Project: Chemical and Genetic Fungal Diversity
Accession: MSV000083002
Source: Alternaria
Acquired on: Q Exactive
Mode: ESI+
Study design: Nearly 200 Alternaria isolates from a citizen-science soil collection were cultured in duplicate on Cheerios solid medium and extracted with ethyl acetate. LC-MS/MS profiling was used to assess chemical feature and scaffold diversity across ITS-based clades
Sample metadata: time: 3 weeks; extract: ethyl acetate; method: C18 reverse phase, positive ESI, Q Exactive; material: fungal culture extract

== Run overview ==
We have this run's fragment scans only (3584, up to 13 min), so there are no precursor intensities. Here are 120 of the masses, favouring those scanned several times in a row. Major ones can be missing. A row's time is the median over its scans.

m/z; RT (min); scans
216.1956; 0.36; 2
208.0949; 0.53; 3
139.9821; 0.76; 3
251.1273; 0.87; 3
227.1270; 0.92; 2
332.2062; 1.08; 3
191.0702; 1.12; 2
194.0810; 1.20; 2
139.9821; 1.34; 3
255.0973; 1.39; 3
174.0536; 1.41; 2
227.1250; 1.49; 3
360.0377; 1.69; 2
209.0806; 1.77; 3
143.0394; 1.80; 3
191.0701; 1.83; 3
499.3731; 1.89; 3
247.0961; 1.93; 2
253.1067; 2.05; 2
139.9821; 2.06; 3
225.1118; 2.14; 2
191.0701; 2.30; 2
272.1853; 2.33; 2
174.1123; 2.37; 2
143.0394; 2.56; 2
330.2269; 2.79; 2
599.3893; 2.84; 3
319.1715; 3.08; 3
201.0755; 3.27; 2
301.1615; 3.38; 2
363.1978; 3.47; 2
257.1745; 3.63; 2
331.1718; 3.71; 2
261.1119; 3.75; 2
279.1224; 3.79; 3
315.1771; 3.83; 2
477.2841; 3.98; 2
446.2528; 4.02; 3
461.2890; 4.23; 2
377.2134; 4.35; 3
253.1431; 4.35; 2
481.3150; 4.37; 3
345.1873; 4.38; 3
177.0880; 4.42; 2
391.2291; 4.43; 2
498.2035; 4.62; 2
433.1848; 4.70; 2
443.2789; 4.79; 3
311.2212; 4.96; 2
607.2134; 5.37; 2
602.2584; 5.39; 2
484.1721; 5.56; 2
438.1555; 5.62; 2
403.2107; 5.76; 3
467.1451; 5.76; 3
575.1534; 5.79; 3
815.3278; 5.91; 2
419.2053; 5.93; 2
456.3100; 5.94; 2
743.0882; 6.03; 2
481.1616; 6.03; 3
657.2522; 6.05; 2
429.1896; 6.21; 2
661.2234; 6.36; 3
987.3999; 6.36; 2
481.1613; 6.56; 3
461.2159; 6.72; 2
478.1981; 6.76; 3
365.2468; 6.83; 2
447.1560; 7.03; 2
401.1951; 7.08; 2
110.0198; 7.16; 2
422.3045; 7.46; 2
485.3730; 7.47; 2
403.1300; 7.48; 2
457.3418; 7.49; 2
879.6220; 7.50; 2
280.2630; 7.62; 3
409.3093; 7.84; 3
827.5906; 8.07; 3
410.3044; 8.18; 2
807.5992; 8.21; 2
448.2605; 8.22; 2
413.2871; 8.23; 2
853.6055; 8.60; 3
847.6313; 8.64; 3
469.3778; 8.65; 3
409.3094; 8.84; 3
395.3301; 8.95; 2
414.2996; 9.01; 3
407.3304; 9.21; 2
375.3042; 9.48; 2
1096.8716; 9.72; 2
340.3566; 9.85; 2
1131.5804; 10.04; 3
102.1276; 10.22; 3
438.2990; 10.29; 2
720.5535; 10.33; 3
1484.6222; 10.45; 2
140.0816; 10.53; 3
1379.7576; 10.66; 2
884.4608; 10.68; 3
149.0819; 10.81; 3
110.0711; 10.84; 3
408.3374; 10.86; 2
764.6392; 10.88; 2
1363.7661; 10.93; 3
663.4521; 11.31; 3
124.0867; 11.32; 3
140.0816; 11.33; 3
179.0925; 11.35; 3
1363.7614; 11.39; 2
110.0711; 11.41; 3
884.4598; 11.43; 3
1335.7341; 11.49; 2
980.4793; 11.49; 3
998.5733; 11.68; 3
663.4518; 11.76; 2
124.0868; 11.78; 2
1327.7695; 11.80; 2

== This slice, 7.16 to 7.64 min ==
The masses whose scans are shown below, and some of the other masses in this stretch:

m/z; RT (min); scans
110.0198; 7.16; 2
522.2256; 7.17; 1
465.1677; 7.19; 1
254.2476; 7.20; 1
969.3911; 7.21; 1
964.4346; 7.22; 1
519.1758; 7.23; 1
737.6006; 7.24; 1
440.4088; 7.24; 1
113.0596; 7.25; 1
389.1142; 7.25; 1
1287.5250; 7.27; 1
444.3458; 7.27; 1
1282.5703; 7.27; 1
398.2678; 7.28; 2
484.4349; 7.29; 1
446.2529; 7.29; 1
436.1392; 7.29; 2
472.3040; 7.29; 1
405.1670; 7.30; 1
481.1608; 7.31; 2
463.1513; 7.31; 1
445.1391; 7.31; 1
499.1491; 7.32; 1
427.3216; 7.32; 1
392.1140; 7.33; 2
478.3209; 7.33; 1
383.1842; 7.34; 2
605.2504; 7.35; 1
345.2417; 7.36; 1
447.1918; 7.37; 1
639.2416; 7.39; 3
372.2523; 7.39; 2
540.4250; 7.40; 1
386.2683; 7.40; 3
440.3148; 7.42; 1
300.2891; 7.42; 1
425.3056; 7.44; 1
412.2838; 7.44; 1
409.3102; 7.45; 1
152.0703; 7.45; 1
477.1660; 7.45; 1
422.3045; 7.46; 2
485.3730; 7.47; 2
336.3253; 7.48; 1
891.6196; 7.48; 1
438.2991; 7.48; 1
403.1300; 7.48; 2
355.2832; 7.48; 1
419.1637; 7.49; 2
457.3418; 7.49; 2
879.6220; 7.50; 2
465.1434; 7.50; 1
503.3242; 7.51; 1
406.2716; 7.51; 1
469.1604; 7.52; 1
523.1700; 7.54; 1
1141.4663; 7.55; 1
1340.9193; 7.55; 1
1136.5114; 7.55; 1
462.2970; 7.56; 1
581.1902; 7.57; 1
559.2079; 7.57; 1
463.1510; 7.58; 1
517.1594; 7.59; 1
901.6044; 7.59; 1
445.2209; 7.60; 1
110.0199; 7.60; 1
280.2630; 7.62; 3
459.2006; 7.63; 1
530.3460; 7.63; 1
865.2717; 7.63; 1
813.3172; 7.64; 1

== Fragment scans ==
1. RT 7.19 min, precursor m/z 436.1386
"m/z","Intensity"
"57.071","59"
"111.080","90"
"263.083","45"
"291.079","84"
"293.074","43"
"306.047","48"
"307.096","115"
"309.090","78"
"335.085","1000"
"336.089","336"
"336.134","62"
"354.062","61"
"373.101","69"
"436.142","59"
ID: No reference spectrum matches. Formula: undetermined. Losses from the precursor: C5H7NO3 to 307.096. By mass alone: 111.080 C7H11O+.

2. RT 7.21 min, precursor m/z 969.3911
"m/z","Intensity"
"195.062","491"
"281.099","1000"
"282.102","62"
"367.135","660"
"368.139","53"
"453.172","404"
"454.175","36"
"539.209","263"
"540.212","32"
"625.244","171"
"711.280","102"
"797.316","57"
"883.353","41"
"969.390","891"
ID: Ion C44H66NaO22+, likely [M+Na]+ of C44H66O22; structure open. (p = 0.89).
Ranked candidates for C44H66O22 [M+Na]+: 0.20 CC1CC(=O)OC(C)CC(=O)OC(C)CC(=O)OC(C)CC(=O)OC(C)CC(=O)OC(C)CC(=O)OC(C)CC(=O)OC(C)CC(=O)OC(C)CC(=O)OC(C)CC(=O)OC(C)CC(=O)O1 (in silico); 0.80 something else
Annotated peaks: 969.390 = C44H66NaO22+ precursor; 883.353 = C40H60NaO20+ loss of C4H6O2; 797.316 = C36H54NaO18+ loss of C8H12O4; 711.280 = C32H48NaO16+; 625.244 = C28H42NaO14+; 539.209 = C24H36NaO12+; 453.172 = C20H30NaO10+; 367.135 = C16H24NaO8+; 281.099 = C12H18NaO6+; 195.062 = C8H12NaO4+

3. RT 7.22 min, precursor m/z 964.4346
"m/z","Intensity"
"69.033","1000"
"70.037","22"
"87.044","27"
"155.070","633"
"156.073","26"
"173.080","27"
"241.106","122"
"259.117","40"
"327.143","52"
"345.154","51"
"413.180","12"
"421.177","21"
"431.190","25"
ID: Appears at about the same time as scan 2, and together they fit one molecule, C44H66O22, as [M+Na]+ there and [M+NH4]+ here. The ion is then C44H70NO22+.
Annotated peaks: 345.154 = C16H25O8+; 327.143 = C16H23O7+; 259.117 = C12H19O6+; 241.106 = C12H17O5+; 155.070 = C8H11O3+; 69.033 = C4H5O+

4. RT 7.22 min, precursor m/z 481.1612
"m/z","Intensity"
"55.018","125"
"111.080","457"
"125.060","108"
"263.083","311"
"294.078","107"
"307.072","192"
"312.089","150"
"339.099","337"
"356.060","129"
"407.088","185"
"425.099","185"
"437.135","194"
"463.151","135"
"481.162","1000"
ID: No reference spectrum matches. Formula: undetermined. Losses from the precursor: H2O to 463.151, C4H8 to 425.099. By mass alone: 125.060 C7H9O2+, 111.080 C7H11O+, 55.018 C3H3O+.

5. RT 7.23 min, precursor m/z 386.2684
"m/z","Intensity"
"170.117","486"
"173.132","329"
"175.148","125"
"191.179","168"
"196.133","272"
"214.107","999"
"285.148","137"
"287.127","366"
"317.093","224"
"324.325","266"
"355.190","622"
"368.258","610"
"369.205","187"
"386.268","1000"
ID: Ion formula C24H36NO3+; adduct and structure open. A better scan would help confirm this.

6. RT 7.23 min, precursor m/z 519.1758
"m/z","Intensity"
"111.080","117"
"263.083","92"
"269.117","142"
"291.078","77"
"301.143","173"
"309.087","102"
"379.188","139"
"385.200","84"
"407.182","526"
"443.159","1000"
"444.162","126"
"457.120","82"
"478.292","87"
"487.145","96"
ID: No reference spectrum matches. Formula: undetermined. By mass alone: 111.080 C7H11O+.

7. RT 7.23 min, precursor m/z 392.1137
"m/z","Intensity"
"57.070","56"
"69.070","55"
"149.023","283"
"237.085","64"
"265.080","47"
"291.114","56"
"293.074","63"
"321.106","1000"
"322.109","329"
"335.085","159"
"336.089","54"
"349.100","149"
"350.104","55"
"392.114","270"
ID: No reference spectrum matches. Formula: undetermined. By mass alone: 69.070 C5H9+, 57.070 C4H9+.

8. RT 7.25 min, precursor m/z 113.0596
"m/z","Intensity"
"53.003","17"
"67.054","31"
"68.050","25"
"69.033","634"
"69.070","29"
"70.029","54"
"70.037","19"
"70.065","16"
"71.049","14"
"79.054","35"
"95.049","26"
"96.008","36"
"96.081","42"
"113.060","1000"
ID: Tentatively (Hydroxyethyl)methacrylate, C=C(C)C(=O)OCCO (C6H10O3, [M+H-H2O]+). (p = 0.67).
Ranked candidates for C6H10O3 [M+H-H2O]+: 0.67 (Hydroxyethyl)methacrylate, C=C(C)C(=O)OCCO; 0.33 something else
Annotated peaks: 113.060 = C6H9O2+ precursor; 95.049 = C6H7O+ loss of H2O; 69.070 = C5H9+ loss of CO2; 69.033 = C4H5O+ loss of C2H4O; 67.054 = C5H7+ loss of CH2O2

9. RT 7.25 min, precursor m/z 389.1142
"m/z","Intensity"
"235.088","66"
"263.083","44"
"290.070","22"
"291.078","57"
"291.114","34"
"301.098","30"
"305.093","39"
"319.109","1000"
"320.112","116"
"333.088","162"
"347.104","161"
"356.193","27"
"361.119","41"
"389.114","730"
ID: Likely metal adduct ion. (p = 0.74)

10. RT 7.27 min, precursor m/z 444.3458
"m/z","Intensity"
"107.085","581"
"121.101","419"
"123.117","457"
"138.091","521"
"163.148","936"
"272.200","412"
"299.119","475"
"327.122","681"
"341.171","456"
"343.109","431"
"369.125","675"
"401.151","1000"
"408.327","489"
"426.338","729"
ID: Ion formula probably C28H46NO3+. (p = 0.84).
Annotated peaks: 408.327 = C28H42NO+ loss of 2 H2O; 272.200 = C18H26NO+ loss of C10H20O2; 163.148 = C12H19+; 138.091 = C8H12NO+; 123.117 = C9H15+; 121.101 = C9H13+; 107.085 = C8H11+

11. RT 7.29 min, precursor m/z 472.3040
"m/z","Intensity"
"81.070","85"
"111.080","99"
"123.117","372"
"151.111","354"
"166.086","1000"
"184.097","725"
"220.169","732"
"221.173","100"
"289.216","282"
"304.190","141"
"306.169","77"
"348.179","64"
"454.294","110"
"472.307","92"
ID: Ion formula C28H42NO5+; adduct and structure open. (p = 0.99).
Annotated peaks: 472.307 = C28H42NO5+ precursor; 454.294 = C28H40NO4+ loss of H2O; 348.179 = C19H26NO5+ loss of C9H16; 306.169 = C17H24NO4+ loss of C11H18O; 304.190 = C18H26NO3+ loss of C10H16O2; 289.216 = C19H29O2+ loss of C9H13NO3; 220.169 = C14H22NO+; 184.097 = C9H14NO3+; 166.086 = C9H12NO2+; 151.111 = C10H15O+; 123.117 = C9H15+; 111.080 = C7H11O+; 81.070 = C6H9+

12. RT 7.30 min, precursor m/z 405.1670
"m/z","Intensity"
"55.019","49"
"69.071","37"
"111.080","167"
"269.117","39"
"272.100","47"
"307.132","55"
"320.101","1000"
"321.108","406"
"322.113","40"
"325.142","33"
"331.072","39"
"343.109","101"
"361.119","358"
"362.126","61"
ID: Ion C23H26NaO5+, likely [M+Na]+ of C23H26O5; structure open. (p = 0.80).
Annotated peaks: 321.108 = C18H18NaO4+ loss of C5H8O; 320.101 = C18H17NaO4+•; 307.132 = C20H19O3+ loss of C3H7NaO2; 111.080 = C7H11O+

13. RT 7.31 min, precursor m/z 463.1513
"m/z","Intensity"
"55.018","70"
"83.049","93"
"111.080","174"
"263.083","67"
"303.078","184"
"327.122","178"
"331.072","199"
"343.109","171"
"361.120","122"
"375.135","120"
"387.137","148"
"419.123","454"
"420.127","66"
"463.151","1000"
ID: Ion formula probably C24H28ClO7+. (p = 0.77).
Annotated peaks: 463.151 = C24H28ClO7+ precursor; 419.123 = C22H24ClO6+ loss of C2H4O; 375.135 = C21H24ClO4+ loss of C3H4O3; 361.120 = C20H22ClO4+ loss of C4H6O3; 343.109 = C20H20ClO3+ loss of C4H8O4; 331.072 = C18H16ClO4+ loss of C6H12O3; 327.122 = C19H19O5+ loss of C5H9ClO2; 303.078 = C17H16ClO3+ loss of C7H12O4; 263.083 = C15H16ClO2+; 111.080 = C7H11O+; 83.049 = C5H7O+; 55.018 = C3H3O+

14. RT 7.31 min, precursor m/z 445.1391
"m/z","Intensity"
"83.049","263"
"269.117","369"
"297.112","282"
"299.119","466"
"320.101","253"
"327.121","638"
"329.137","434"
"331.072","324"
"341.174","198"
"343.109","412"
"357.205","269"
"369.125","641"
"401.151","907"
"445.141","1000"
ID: Ion formula probably C24H26ClO6+. Another ion of the same compound would help confirm this. (p = 0.57).
Annotated peaks: 445.141 = C24H26ClO6+ precursor; 401.151 = C23H26ClO4+ loss of CO2; 369.125 = C22H22ClO3+ loss of C2H4O3; 343.109 = C20H20ClO3+ loss of C4H6O3; 341.174 = C21H25O4+ loss of C3HClO2; 331.072 = C18H16ClO4+ loss of C6H10O2; 329.137 = C19H21O5+ loss of C5H5ClO; 327.121 = C19H19O5+ loss of C5H7ClO; 320.101 = C14H21ClO6+•; 299.119 = C19H20ClO+ loss of C5H6O5; 297.112 = C18H17O4+ loss of C6H9ClO2; 269.117 = C17H17O3+ loss of C7H9ClO3; 83.049 = C5H7O+

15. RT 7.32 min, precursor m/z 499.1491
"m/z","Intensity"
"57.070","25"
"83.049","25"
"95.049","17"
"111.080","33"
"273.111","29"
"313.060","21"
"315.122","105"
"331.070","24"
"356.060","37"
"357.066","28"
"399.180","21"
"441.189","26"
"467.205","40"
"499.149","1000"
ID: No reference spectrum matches. Formula: undetermined. By mass alone: 111.080 C7H11O+, 95.049 C6H7O+, 83.049 C5H7O+, 57.070 C4H9+.

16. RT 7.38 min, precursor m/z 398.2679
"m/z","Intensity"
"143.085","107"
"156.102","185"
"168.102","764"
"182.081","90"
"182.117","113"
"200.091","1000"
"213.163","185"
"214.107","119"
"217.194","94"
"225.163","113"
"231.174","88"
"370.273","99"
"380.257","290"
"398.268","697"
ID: Ion formula probably C25H36NO3+. (p = 0.59).
Ranked candidates: 0.14 CC1CC(C)C2C(C=CC(C3(C)OC3C)C2C(=O)C2=C(O)C(C(C)C)N(C)C2=O)C1 as [M+H-H2O]+; 0.04 CC=C(C)C1C(C)=CC2C=CCC(C)C2C1C(O)=C1C(=O)C(C(C)C)N(C)C1=O as [M+H]+ (in silico); 0.82 something else
Annotated peaks: 398.268 = C25H36NO3+ precursor; 380.257 = C25H34NO2+ loss of H2O; 370.273 = C24H36NO2+ loss of CO; 231.174 = C16H23O+ loss of C9H13NO2; 225.163 = C17H21+ loss of C8H15NO3; 217.194 = C16H25+ loss of C9H11NO3; 213.163 = C16H21+ loss of C9H15NO3; 182.117 = C10H16NO2+; 182.081 = C9H12NO3+; 168.102 = C9H14NO2+; 156.102 = C8H14NO2+; 143.085 = C11H11+

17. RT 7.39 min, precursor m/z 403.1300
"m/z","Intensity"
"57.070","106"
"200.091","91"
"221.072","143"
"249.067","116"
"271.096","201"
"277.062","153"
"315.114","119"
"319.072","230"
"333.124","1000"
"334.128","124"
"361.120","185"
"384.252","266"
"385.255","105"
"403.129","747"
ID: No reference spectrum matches. Formula: undetermined. Losses from the precursor: C2H2O to 361.120. By mass alone: 57.070 C4H9+.

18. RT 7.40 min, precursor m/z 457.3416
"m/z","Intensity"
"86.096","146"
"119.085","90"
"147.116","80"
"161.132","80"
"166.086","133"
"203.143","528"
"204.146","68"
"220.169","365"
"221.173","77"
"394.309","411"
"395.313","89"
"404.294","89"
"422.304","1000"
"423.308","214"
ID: Ion C28H45N2O3+, likely [M+NH4]+ of C28H41NO3; structure open. (p = 0.99).
Annotated peaks: 422.304 = C28H40NO2+ loss of H2O + NH3; 404.294 = C28H38NO+ loss of 2 H2O + NH3; 394.309 = C27H40NO+ loss of CH5NO2; 220.169 = C14H22NO+; 203.143 = C14H19O+; 166.086 = C9H12NO2+; 161.132 = C12H17+; 147.116 = C11H15+; 119.085 = C9H11+; 86.096 = C5H12N+

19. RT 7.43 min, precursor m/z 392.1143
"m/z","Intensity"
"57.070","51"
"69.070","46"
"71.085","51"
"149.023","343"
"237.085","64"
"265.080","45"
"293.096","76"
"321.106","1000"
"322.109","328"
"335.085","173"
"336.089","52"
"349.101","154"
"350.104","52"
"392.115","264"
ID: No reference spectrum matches. Formula: undetermined. By mass alone: 71.085 C5H11+, 57.070 C4H9+.

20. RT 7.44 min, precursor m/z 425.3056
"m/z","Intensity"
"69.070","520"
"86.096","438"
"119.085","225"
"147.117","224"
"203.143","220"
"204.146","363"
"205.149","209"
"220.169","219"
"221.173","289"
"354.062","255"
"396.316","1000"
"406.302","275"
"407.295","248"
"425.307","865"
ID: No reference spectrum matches. Formula: undetermined. Losses from the precursor: H2O to 407.295. By mass alone: 147.117 C11H15+, 119.085 C9H11+, 86.096 C5H12N+, 69.070 C5H9+. Commonly read as 86.096 (leucine or isoleucine immonium), though other structures fit.

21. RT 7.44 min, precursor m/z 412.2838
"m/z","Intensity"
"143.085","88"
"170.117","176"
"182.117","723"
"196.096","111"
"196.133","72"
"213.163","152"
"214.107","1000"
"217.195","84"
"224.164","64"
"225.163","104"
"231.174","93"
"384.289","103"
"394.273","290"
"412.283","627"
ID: Ion formula C26H38NO3+; adduct and structure open. (p = 0.99). Class: Prenol lipids.
Annotated peaks: 412.283 = C26H38NO3+ precursor; 394.273 = C26H36NO2+ loss of H2O; 384.289 = C25H38NO2+ loss of CO; 231.174 = C16H23O+ loss of C10H15NO2; 225.163 = C17H21+ loss of C9H17NO3; 224.164 = C13H22NO2+ loss of C13H16O; 217.195 = C16H25+ loss of C10H13NO3; 213.163 = C16H21+ loss of C10H17NO3; 196.133 = C11H18NO2+; 196.096 = C10H14NO3+; 182.117 = C10H16NO2+; 170.117 = C9H16NO2+; 143.085 = C11H11+

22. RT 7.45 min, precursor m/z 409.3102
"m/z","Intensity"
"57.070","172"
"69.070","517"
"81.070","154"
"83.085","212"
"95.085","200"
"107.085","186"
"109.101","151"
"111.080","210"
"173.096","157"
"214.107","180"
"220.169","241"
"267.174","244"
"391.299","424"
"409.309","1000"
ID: Ion formula probably C28H41O2+. A better scan would help confirm this. (p = 0.68).
Annotated peaks: 409.309 = C28H41O2+ precursor; 391.299 = C28H39O+ loss of H2O; 267.174 = C19H23O+ loss of C9H18O; 173.096 = C12H13O+; 111.080 = C7H11O+; 109.101 = C8H13+; 107.085 = C8H11+; 95.085 = C7H11+; 83.085 = C6H11+; 81.070 = C6H9+; 69.070 = C5H9+; 57.070 = C4H9+

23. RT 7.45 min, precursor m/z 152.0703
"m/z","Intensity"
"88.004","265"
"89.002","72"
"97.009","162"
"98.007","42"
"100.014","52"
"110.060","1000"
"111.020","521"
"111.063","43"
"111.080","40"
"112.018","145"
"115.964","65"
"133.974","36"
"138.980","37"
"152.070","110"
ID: Ion C8H10NO2+, likely [M+H]+ of C8H9NO2; structure open.

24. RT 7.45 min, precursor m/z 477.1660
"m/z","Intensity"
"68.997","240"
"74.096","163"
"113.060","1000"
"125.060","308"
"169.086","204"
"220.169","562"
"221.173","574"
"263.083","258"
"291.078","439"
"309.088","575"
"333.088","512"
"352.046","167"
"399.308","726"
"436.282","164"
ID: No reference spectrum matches. Formula: undetermined. By mass alone: 125.060 C7H9O2+, 113.060 C6H9O2+, 74.096 C4H12N+.

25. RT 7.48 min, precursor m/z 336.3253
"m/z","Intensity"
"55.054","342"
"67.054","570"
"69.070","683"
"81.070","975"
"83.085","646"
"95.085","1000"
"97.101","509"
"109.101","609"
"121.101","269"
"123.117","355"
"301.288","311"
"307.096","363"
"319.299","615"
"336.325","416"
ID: Tentatively the lipid FA 22:2 amide (C22H41NO, [M+H]+). (p = 0.92).
Annotated peaks: 336.325 = C22H42NO+ precursor; 319.299 = C22H39O+ loss of NH3; 301.288 = C22H37+ loss of H2O + NH3; 123.117 = C9H15+; 121.101 = C9H13+; 109.101 = C8H13+; 97.101 = C7H13+; 95.085 = C7H11+; 83.085 = C6H11+; 81.070 = C6H9+; 69.070 = C5H9+; 67.054 = C5H7+; 55.054 = C4H7+

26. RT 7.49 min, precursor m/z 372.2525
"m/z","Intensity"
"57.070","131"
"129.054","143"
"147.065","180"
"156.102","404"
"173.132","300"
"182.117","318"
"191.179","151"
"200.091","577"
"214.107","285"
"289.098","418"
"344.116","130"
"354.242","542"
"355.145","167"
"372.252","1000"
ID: Ion C23H34NO3+, likely [M+H]+ of C23H33NO3; structure open. A better scan would help confirm this. (p = 0.80).
Annotated peaks: 372.252 = C23H34NO3+ precursor; 354.242 = C23H32NO2+ loss of H2O; 191.179 = C14H23+ loss of C9H11NO3; 182.117 = C10H16NO2+ loss of C13H18O; 173.132 = C13H17+ loss of C10H17NO3; 156.102 = C8H14NO2+; 129.054 = C6H9O3+; 57.070 = C4H9+

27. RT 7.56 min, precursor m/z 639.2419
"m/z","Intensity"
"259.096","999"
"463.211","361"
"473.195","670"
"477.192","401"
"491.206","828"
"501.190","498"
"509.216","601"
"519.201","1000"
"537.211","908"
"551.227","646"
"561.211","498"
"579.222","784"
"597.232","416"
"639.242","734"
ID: [M+H]+ of C34H38O12; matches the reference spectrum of CC(=O)OC1(C)C(=O)C2=COC3(C=C2C(=C2C(=O)C(C)(OC(C)=O)C(=O)C4=COC5(CCCC(C)O5)CC42)C1=O)CCCC(C)O3.
Annotated peaks: 639.242 = C34H39O12+ precursor; 597.232 = C32H37O11+ loss of C2H2O; 579.222 = C32H35O10+ loss of C2H4O2; 561.211 = C32H33O9+ loss of C2H6O3; 551.227 = C31H35O9+ loss of C3H4O3; 537.211 = C30H33O9+ loss of C4H6O3; 519.201 = C30H31O8+ loss of C4H8O4; 509.216 = C29H33O8+ loss of C5H6O4; 501.190 = C30H29O7+ loss of C4H10O5; 491.206 = C29H31O7+ loss of C5H8O5; 473.195 = C29H29O6+ loss of C5H10O6; 463.211 = C28H31O6+ loss of C6H8O6; 259.096 = C15H15O4+

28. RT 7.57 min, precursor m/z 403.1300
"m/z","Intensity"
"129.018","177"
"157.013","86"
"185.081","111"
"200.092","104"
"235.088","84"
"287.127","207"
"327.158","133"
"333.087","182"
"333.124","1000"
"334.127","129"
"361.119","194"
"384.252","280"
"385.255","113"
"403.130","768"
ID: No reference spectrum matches. Formula: undetermined. Losses from the precursor: C2H2O to 361.119.

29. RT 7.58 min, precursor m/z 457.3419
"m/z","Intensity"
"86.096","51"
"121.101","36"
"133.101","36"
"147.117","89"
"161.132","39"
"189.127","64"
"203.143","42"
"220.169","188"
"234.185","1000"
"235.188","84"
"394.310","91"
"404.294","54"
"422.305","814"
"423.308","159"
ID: Ion C28H45N2O3+, likely [M+NH4]+ of C28H41NO3; structure open. (p = 0.99).
Annotated peaks: 422.305 = C28H40NO2+ loss of H2O + NH3; 404.294 = C28H38NO+ loss of 2 H2O + NH3; 394.310 = C27H40NO+ loss of CH5NO2; 234.185 = C15H24NO+; 220.169 = C14H22NO+; 203.143 = C14H19O+; 189.127 = C13H17O+; 147.117 = C11H15+; 86.096 = C5H12N+

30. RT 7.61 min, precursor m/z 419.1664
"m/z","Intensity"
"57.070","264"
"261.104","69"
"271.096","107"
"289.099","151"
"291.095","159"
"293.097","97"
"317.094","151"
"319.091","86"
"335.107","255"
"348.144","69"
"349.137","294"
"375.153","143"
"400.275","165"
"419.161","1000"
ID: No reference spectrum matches. Formula: undetermined. By mass alone: 57.070 C4H9+.

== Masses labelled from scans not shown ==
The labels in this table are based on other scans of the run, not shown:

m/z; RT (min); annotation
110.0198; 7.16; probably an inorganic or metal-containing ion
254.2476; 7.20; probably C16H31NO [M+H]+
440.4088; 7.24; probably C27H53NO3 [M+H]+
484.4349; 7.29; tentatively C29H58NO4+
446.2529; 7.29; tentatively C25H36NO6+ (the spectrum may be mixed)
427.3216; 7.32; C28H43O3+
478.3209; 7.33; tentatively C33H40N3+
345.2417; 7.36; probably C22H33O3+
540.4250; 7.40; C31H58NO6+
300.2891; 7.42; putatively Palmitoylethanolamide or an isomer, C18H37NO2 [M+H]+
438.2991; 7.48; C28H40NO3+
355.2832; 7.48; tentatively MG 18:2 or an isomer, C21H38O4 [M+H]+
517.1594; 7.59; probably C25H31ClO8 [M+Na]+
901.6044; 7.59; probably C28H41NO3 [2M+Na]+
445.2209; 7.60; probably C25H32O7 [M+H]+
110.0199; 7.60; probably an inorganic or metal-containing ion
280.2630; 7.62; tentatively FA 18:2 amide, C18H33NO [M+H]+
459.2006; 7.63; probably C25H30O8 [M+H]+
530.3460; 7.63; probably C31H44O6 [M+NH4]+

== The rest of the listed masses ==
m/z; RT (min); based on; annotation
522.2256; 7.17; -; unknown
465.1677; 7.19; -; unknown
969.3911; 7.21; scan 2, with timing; probably [M+Na]+ of the molecule that gives 964.4346 (C44H66O22)
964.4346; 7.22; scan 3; probably C44H66O22 [M+NH4]+
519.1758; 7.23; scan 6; unknown
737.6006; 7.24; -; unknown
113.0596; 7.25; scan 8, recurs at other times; tentatively (Hydroxyethyl)methacrylate, C6H10O3 [M+H-H2O]+, usually a lab contaminant (perhaps background, or a peak's tail)
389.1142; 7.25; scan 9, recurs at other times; probably a metal adduct ion (perhaps background, or a peak's tail)
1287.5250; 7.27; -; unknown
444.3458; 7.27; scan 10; tentatively C28H46NO3+
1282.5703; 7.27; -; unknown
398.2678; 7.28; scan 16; tentatively C25H36NO3+
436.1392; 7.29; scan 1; unknown
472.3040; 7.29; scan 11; C28H42NO5+
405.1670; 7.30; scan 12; probably C23H26O5 [M+Na]+
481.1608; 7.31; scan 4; unknown
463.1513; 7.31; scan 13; tentatively C24H28ClO7+
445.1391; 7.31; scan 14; tentatively C24H26ClO6+
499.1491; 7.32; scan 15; unknown
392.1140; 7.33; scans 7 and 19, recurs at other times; unknown (perhaps background, or a peak's tail)
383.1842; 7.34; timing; probably [M+H]+ of the molecule that gives 405.1670 (C23H26O5)
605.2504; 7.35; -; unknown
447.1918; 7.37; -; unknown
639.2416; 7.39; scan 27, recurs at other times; putatively CC(=O)OC1(C)C(=O)C2=COC3(C=C2C(=C2C(=O)C(C)(OC(C)=O)C(=O)C4=COC5(CCCC(C)O5)CC42)C1=O)CCCC(C)O3, C34H38O12 [M+H]+ (perhaps background, or a peak's tail)
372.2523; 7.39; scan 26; probably C23H33NO3 [M+H]+
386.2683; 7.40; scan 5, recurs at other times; probably C24H36NO3+ (perhaps background, or a peak's tail)
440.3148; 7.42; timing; probably [M+H]+ of the molecule that gives 457.3418 (C28H41NO3)
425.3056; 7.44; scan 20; unknown
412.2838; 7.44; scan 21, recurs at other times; C26H38NO3+ (perhaps background, or a peak's tail)
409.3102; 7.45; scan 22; tentatively C28H41O2+
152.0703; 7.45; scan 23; probably C8H9NO2 [M+H]+
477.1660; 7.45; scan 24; unknown
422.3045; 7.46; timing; probably [M+H-H2O]+ of the molecule that gives 457.3418 (C28H41NO3)
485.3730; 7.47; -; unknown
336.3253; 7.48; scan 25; tentatively FA 22:2 amide, C22H41NO [M+H]+, usually a lab contaminant
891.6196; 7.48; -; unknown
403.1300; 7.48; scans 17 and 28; unknown
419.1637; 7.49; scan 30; unknown
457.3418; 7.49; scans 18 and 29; probably C28H41NO3 [M+NH4]+
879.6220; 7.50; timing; probably [2M+H]+ of the molecule that gives 457.3418 (C28H41NO3)
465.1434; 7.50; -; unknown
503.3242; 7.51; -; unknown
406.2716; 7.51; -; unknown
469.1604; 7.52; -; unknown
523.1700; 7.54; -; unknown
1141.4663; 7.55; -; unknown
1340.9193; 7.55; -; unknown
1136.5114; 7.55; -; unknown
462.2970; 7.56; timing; probably [M+Na]+ of the molecule that gives 457.3418 (C28H41NO3)
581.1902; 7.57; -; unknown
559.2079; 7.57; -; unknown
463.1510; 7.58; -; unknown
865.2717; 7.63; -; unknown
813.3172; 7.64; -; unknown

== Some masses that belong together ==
- At 7.22 min, 2 masses probably come from one molecule, C44H66O22: 964.4346 [M+NH4]+ and 969.3911 [M+Na]+.
- At 7.30 min, 2 masses probably come from one molecule, C23H26O5: 405.1670 [M+Na]+ and 383.1842 [M+H]+.
- At 7.49 min, 5 masses probably come from one molecule, C28H41NO3: 457.3418 [M+NH4]+, 440.3148 [M+H]+, 462.2970 [M+Na]+, 422.3045 [M+H-H2O]+ and 879.6220 [2M+H]+.